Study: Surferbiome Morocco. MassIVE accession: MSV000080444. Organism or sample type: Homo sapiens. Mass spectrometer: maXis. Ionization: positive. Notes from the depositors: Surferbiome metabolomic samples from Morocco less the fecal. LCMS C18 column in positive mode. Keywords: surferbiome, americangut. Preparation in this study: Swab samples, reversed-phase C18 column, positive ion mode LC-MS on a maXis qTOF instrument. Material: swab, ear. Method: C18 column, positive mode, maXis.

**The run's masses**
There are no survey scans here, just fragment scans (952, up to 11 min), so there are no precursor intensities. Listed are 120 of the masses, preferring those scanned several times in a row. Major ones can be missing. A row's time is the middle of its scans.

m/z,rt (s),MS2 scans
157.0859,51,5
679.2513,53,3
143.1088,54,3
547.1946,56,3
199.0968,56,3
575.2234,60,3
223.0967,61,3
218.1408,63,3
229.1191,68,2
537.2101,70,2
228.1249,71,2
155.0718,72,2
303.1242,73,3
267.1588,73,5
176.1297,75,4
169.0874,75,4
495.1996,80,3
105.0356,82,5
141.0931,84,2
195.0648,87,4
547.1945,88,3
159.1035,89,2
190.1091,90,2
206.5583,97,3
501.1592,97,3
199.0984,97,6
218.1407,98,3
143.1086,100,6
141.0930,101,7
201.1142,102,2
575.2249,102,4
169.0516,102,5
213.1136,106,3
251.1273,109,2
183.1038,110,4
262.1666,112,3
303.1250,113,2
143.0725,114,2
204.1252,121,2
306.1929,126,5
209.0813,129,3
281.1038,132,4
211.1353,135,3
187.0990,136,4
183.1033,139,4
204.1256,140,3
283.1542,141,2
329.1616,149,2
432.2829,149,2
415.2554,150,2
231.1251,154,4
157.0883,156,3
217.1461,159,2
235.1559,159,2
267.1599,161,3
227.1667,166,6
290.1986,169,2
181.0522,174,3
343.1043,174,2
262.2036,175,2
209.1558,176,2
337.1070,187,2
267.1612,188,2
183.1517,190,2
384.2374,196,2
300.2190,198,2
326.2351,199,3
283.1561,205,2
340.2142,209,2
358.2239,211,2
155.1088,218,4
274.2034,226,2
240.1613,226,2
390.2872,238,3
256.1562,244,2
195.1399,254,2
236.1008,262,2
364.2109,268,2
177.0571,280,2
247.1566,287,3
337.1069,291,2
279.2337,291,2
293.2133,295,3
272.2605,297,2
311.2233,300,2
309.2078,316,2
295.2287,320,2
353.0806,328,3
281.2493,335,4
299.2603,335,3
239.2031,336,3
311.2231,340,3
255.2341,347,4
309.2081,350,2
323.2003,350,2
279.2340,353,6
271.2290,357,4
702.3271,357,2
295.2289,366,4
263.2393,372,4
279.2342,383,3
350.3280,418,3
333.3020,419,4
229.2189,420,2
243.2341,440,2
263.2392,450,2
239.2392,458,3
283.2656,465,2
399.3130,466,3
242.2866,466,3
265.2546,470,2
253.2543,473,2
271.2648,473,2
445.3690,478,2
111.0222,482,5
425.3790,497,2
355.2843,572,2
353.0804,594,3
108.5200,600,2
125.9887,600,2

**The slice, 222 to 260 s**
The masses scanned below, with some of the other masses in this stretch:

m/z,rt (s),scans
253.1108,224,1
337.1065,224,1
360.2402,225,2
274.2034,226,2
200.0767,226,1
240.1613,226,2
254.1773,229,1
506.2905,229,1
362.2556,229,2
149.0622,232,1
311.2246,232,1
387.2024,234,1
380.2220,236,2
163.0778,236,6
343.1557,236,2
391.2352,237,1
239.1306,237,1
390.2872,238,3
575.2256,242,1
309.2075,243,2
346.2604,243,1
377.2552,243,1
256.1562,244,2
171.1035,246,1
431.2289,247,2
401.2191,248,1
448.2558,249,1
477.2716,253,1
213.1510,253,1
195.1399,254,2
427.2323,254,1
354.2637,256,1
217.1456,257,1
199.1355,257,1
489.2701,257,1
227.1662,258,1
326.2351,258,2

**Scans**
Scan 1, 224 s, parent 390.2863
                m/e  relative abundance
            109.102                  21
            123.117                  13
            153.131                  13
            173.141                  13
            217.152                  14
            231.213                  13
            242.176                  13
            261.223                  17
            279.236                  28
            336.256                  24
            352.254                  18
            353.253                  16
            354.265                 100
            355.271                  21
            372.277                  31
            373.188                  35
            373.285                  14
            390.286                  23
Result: Best ion formula, uncertain: C20H40NO6+. A better scan would help confirm this. Estimated probability 0.73.
Assigned peaks:
  m/z 390.286 precursor
  m/z 372.277 C20H38NO5+ (loss of H2O)
  m/z 354.265 C20H36NO4+ (loss of 2 H2O)
  m/z 336.256 C20H34NO3+ (loss of 3 H2O)
  m/z 279.236 C18H31O2+
  m/z 261.223 C18H29O+
  m/z 242.176 C13H24NO3+
  m/z 231.213 C17H27+
  m/z 123.117 C9H15+
  m/z 109.102 C8H13+
Structure candidates for C20H39NO6 [M+H]+, most likely first:
  0.11 sphingofungin B, CCCCCCC(O)CCCCCCC=CC(O)C(O)C(O)C(N)C(=O)O
  0.89 something else

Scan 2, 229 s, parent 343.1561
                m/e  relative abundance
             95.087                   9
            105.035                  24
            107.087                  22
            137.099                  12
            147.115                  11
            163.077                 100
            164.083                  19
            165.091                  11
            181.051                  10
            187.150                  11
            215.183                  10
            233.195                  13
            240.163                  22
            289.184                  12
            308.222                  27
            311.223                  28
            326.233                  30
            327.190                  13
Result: Likely formula C20H22O5 ([M+H]+, ion C20H23O5+).

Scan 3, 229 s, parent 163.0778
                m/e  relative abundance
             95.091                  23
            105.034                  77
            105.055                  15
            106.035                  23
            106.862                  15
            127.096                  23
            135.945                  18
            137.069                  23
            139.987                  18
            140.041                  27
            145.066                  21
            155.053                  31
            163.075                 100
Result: Best ion formula, uncertain: C10H11O2+. A better scan would help confirm this.

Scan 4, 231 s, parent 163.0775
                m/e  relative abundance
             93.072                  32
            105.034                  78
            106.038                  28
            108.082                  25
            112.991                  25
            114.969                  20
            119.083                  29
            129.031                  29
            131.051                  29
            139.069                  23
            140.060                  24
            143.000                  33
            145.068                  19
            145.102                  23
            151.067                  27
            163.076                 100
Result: Best ion formula, uncertain: C10H11O2+. A better scan would help confirm this.

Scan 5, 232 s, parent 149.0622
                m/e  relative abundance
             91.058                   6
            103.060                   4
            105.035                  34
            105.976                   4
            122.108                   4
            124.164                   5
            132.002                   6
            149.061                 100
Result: [M+H]+ of C9H8O2; best candidate, uncertain: Cinnamic acid, O=C(O)C=Cc1ccccc1. Estimated probability 0.56.
Assigned peaks:
  m/z 149.061 precursor
  m/z 105.035 C7H5O+ (loss of C2H4O)
Structure candidates for C9H8O2 [M+H]+, most likely first:
  0.56 Cinnamic acid, O=C(O)C=Cc1ccccc1
  0.44 something else

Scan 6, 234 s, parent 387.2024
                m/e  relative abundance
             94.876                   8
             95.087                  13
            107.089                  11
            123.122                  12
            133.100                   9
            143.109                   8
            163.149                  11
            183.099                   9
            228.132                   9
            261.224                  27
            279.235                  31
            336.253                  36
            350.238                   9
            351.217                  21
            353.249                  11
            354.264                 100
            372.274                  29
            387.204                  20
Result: Best ion formula, uncertain: C19H31O8+. This ion alone may not settle the call. Much of the strong signal is not assigned to this ion.

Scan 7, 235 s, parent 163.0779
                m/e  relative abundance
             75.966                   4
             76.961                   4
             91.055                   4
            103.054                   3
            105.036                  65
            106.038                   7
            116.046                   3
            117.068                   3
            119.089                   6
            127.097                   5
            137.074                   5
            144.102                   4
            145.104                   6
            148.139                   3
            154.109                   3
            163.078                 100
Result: Composition C10H11O2+; not identified further. A better scan would help confirm this.

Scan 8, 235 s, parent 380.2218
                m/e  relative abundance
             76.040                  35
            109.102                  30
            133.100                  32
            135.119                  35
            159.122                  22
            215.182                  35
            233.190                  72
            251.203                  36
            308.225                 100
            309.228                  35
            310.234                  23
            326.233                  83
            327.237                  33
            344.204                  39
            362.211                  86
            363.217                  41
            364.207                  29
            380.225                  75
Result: Neutral losses: H2O to 362.211, 2 H2O to 344.204. Low-mass fragments fit 135.119 C10H15+, 76.040 C2H6NO2+.

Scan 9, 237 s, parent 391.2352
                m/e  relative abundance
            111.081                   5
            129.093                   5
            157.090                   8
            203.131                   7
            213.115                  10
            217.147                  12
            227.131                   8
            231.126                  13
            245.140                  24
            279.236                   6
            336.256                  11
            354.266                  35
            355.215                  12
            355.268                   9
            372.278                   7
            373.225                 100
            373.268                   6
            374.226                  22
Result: Best ion formula, uncertain: C19H35O8+.
Assigned peaks:
  m/z 373.225 C19H33O7+ (loss of H2O)
  m/z 355.215 C19H31O6+ (loss of 2 H2O)
  m/z 279.236 C18H31O2+
  m/z 245.140 C12H21O5+
  m/z 231.126 C11H19O5+
  m/z 227.131 C12H19O4+
  m/z 217.147 C11H21O4+
  m/z 213.115 C11H17O4+
  m/z 203.131 C10H19O4+
  m/z 129.093 C7H13O2+
  m/z 111.081 C7H11O+

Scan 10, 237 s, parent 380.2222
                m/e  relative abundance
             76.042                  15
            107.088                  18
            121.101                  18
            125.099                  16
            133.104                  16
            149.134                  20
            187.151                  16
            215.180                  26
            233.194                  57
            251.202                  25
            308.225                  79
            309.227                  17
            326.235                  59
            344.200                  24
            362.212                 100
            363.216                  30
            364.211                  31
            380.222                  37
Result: Best ion formula, uncertain: C19H30N3O5+. This spectrum alone may not be enough to confirm it. Estimated probability 0.69.
Assigned peaks:
  m/z 380.222 precursor
  m/z 362.212 C19H28N3O4+ (loss of H2O)
  m/z 344.200 C19H26N3O3+ (loss of 2 H2O)
  m/z 308.225 C18H30NO3+ (loss of CN2O2)
  m/z 251.202 C16H27O2+
  m/z 233.194 C16H25O+
  m/z 215.180 C16H23+
  m/z 187.151 C14H19+
  m/z 149.134 C11H17+
  m/z 121.101 C9H13+
Structure candidates for C19H29N3O5 [M+H]+, most likely first:
  0.09 COC(=O)C(CC(C)C)NC(=O)C(Cc1ccccc1)NC(=O)C(N)CO (in silico)
  0.06 CCC(C)C(NC(=O)C(Cc1ccccc1)NC(=O)C(N)CO)C(=O)OC (in silico)
  0.85 something else

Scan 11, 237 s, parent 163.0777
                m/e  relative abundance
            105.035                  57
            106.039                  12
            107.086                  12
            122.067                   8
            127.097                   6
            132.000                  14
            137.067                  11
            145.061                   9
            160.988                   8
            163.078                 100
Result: Best ion formula, uncertain: C10H11O2+. Estimated probability 0.58.
Assigned peaks:
  m/z 163.078 precursor
  m/z 107.086 C8H11+ (loss of C2O2)
  m/z 105.035 C7H5O+ (loss of C3H6O)
Structure candidates for C10H10O2 [M+H]+, most likely first:
  0.40 Benzoylacetone, CC(=O)CC(=O)c1ccccc1
  0.60 something else

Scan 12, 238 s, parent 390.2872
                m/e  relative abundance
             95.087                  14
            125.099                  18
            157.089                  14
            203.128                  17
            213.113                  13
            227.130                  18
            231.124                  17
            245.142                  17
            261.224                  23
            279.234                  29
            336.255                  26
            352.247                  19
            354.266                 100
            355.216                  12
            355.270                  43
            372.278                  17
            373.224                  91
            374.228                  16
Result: Likely formula C20H39NO6 ([M+H]+, ion C20H40NO6+). Estimated probability 0.94.
Assigned peaks:
  m/z 372.278 C20H38NO5+ (loss of H2O)
  m/z 354.266 C20H36NO4+ (loss of 2 H2O)
  m/z 336.255 C20H34NO3+ (loss of 3 H2O)
  m/z 279.234 C18H31O2+
  m/z 261.224 C18H29O+
  m/z 245.142 C12H21O5+
  m/z 231.124 C11H19O5+
  m/z 213.113 C11H17O4+
  m/z 203.128 C10H19O4+
  m/z 157.089 C8H13O3+
  m/z 95.087 C7H11+

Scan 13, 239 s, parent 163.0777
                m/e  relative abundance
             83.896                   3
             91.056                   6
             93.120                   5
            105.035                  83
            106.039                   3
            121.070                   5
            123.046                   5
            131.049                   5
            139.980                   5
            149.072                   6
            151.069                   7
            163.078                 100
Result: Composition C10H11O2+; not identified further. A better scan would help confirm this. Estimated probability 0.96.
Assigned peaks:
  m/z 163.078 precursor
  m/z 131.049 C9H7O+ (loss of CH4O)
  m/z 123.046 C7H7O2+ (loss of C3H4)
  m/z 105.035 C7H5O+ (loss of C3H6O)
  m/z 91.056 C7H7+ (loss of C3H4O2)
Structure candidates for C10H10O2 [M+H]+, most likely first:
  0.26 Allyl benzoate, C=CCOC(=O)c1ccccc1
  0.04 Benzoylacetone, CC(=O)CC(=O)c1ccccc1
  0.70 something else

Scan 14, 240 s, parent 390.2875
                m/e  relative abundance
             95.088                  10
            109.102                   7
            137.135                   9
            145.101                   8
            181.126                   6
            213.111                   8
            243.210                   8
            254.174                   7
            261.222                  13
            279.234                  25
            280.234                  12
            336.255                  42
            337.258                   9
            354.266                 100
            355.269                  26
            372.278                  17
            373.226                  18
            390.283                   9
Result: Likely formula C20H39NO6 ([M+H]+, ion C20H40NO6+). Estimated probability 0.94.
Assigned peaks:
  m/z 372.278 C20H38NO5+ (loss of H2O)
  m/z 354.266 C20H36NO4+ (loss of 2 H2O)
  m/z 336.255 C20H34NO3+ (loss of 3 H2O)
  m/z 279.234 C18H31O2+
  m/z 261.222 C18H29O+
  m/z 181.126 C11H17O2+
  m/z 145.101 C11H13+
  m/z 137.135 C10H17+
  m/z 109.102 C8H13+

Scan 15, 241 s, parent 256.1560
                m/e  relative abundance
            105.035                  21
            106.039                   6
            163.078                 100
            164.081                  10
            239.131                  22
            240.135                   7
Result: Likely formula C13H18O4 ([M+NH4]+, ion C13H22NO4+). A better scan would help confirm this. Estimated probability 0.90.
Assigned peaks:
  m/z 239.131 C13H19O4+ (loss of NH3)
  m/z 163.078 C10H11O2+
  m/z 105.035 C7H5O+

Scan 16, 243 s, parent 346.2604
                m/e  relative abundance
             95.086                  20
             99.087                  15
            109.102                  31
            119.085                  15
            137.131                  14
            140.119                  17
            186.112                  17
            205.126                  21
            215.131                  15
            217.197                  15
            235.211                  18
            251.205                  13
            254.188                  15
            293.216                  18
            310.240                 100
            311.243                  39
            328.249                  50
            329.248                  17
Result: Best ion formula, uncertain: C18H36NO5+. Estimated probability 0.81.
Assigned peaks:
  m/z 328.249 C18H34NO4+ (loss of H2O)
  m/z 310.240 C18H32NO3+ (loss of 2 H2O)
  m/z 293.216 C18H29O3+ (loss of 2 H2O + NH3)
  m/z 251.205 C16H27O2+
  m/z 217.197 C16H25+
  m/z 215.131 C11H19O4+
  m/z 186.112 C9H16NO3+
  m/z 119.085 C9H11+
  m/z 109.102 C8H13+
  m/z 95.086 C7H11+
Structure candidates for C18H35NO5 [M+H]+, most likely first:
  0.18 Broussonetine D, O=C(CCCCO)CCCCCCCCC1NC(CO)C(O)C1O
  0.11 Broussonetine C, O=C(CCCO)CCCCCCCCCC1NC(CO)C(O)C1O
  0.71 something else

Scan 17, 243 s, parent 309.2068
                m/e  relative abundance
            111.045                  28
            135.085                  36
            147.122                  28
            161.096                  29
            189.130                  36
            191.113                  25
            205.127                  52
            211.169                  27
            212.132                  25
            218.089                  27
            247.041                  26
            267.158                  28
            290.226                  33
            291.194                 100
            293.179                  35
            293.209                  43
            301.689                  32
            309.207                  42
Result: Best ion formula, uncertain: C18H29O4+. A better scan would help confirm this. Much of the strong signal is not assigned to this ion.

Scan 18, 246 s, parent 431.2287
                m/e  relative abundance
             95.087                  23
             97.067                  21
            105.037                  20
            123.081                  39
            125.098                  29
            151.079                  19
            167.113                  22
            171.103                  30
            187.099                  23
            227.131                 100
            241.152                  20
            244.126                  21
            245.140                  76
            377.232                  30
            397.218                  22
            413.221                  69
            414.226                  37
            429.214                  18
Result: Likely formula C21H34O9 ([M+H]+, ion C21H35O9+). A better scan would help confirm this. Estimated probability 0.79.
Assigned peaks:
  m/z 413.221 C21H33O8+ (loss of H2O)
  m/z 245.140 C12H21O5+
  m/z 227.131 C12H19O4+
  m/z 187.099 C9H15O4+
  m/z 171.103 C9H15O3+
  m/z 125.098 C8H13O+
  m/z 123.081 C8H11O+
  m/z 97.067 C6H9O+
  m/z 95.087 C7H11+

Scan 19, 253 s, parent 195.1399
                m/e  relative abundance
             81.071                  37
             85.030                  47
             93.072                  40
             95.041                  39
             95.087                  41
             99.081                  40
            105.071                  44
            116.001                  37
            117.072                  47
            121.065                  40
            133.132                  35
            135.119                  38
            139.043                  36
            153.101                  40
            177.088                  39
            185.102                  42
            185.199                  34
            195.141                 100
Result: Composition C12H19O2+; not identified further. Much of the strong signal is not assigned to this ion.

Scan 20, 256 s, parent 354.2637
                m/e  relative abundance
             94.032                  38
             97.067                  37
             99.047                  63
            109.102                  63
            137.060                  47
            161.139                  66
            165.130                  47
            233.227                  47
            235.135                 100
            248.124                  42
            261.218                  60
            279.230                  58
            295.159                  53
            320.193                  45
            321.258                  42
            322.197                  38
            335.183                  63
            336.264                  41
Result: Best ion formula, uncertain: C20H36NO4+. A better scan would help confirm this. Much of the strong signal is not assigned to this ion.

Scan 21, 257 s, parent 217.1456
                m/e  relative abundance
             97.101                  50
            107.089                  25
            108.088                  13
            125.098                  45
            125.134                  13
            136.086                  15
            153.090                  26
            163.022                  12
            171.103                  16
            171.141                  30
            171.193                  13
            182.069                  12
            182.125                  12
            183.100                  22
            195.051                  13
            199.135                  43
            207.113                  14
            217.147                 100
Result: Composition C11H21O4+; not identified further.

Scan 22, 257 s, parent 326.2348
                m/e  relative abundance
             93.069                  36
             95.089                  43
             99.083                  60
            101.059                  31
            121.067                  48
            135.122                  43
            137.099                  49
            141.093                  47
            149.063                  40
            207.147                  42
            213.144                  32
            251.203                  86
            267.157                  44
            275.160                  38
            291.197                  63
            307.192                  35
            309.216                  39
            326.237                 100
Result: Best ion formula, uncertain: C18H32NO4+.

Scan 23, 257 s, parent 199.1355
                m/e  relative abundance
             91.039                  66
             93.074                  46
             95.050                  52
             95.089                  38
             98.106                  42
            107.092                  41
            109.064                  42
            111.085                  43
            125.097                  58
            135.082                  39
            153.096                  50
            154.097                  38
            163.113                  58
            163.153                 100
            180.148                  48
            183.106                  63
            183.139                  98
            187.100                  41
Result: Best ion formula, uncertain: C11H19O3+. A better scan would help confirm this. Much of the strong signal is not assigned to this ion.

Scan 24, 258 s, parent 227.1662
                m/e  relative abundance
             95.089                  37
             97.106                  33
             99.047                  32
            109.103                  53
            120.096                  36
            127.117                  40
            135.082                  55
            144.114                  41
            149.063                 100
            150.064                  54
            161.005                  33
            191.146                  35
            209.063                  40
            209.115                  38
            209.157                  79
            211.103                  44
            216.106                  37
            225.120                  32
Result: Best ion formula, uncertain: C13H23O3+. Much of the strong signal is not assigned to this ion.

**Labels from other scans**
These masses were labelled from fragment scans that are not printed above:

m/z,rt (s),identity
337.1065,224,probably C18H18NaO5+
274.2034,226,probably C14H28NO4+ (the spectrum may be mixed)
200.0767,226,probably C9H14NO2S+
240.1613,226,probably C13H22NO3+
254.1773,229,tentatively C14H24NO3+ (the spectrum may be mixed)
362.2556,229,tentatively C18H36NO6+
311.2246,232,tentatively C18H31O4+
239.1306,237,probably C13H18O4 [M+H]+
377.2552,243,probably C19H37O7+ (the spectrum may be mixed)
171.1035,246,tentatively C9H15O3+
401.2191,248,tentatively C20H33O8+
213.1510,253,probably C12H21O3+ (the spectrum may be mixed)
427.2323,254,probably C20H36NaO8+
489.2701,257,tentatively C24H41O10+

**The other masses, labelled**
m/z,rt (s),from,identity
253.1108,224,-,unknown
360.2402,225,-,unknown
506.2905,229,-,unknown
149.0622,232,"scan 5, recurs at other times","tentatively Cinnamic acid, C9H8O2 [M+H]+ (perhaps background, or a peak's tail)"
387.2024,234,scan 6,tentatively C19H31O8+ (the spectrum may be mixed)
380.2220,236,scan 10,tentatively C19H30N3O5+
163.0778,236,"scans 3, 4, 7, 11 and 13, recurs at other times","tentatively C10H11O2+ (perhaps background, or a peak's tail)"
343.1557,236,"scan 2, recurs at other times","probably C20H22O5 [M+H]+ (perhaps background, or a peak's tail)"
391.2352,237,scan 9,tentatively C19H35O8+
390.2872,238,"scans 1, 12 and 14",probably C20H39NO6 [M+H]+
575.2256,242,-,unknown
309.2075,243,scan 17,tentatively C18H29O4+ (the spectrum may be mixed)
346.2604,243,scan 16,tentatively C18H36NO5+
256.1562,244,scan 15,probably C13H18O4 [M+NH4]+
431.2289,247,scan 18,probably C21H34O9 [M+H]+
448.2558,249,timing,probably [M+NH4]+ of the molecule that gives 431.2289 (C21H34O9)
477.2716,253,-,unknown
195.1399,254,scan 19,probably C12H19O2+ (the spectrum may be mixed)
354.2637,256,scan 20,tentatively C20H36NO4+ (the spectrum may be mixed)
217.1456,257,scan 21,probably C11H21O4+
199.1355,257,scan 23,tentatively C11H19O3+ (the spectrum may be mixed)
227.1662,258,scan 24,tentatively C13H23O3+ (the spectrum may be mixed)
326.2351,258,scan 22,tentatively C18H32NO4+

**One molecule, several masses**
- At 247 s, 2 masses probably come from one molecule, C21H34O9: 431.2289 [M+H]+ and 448.2558 [M+NH4]+.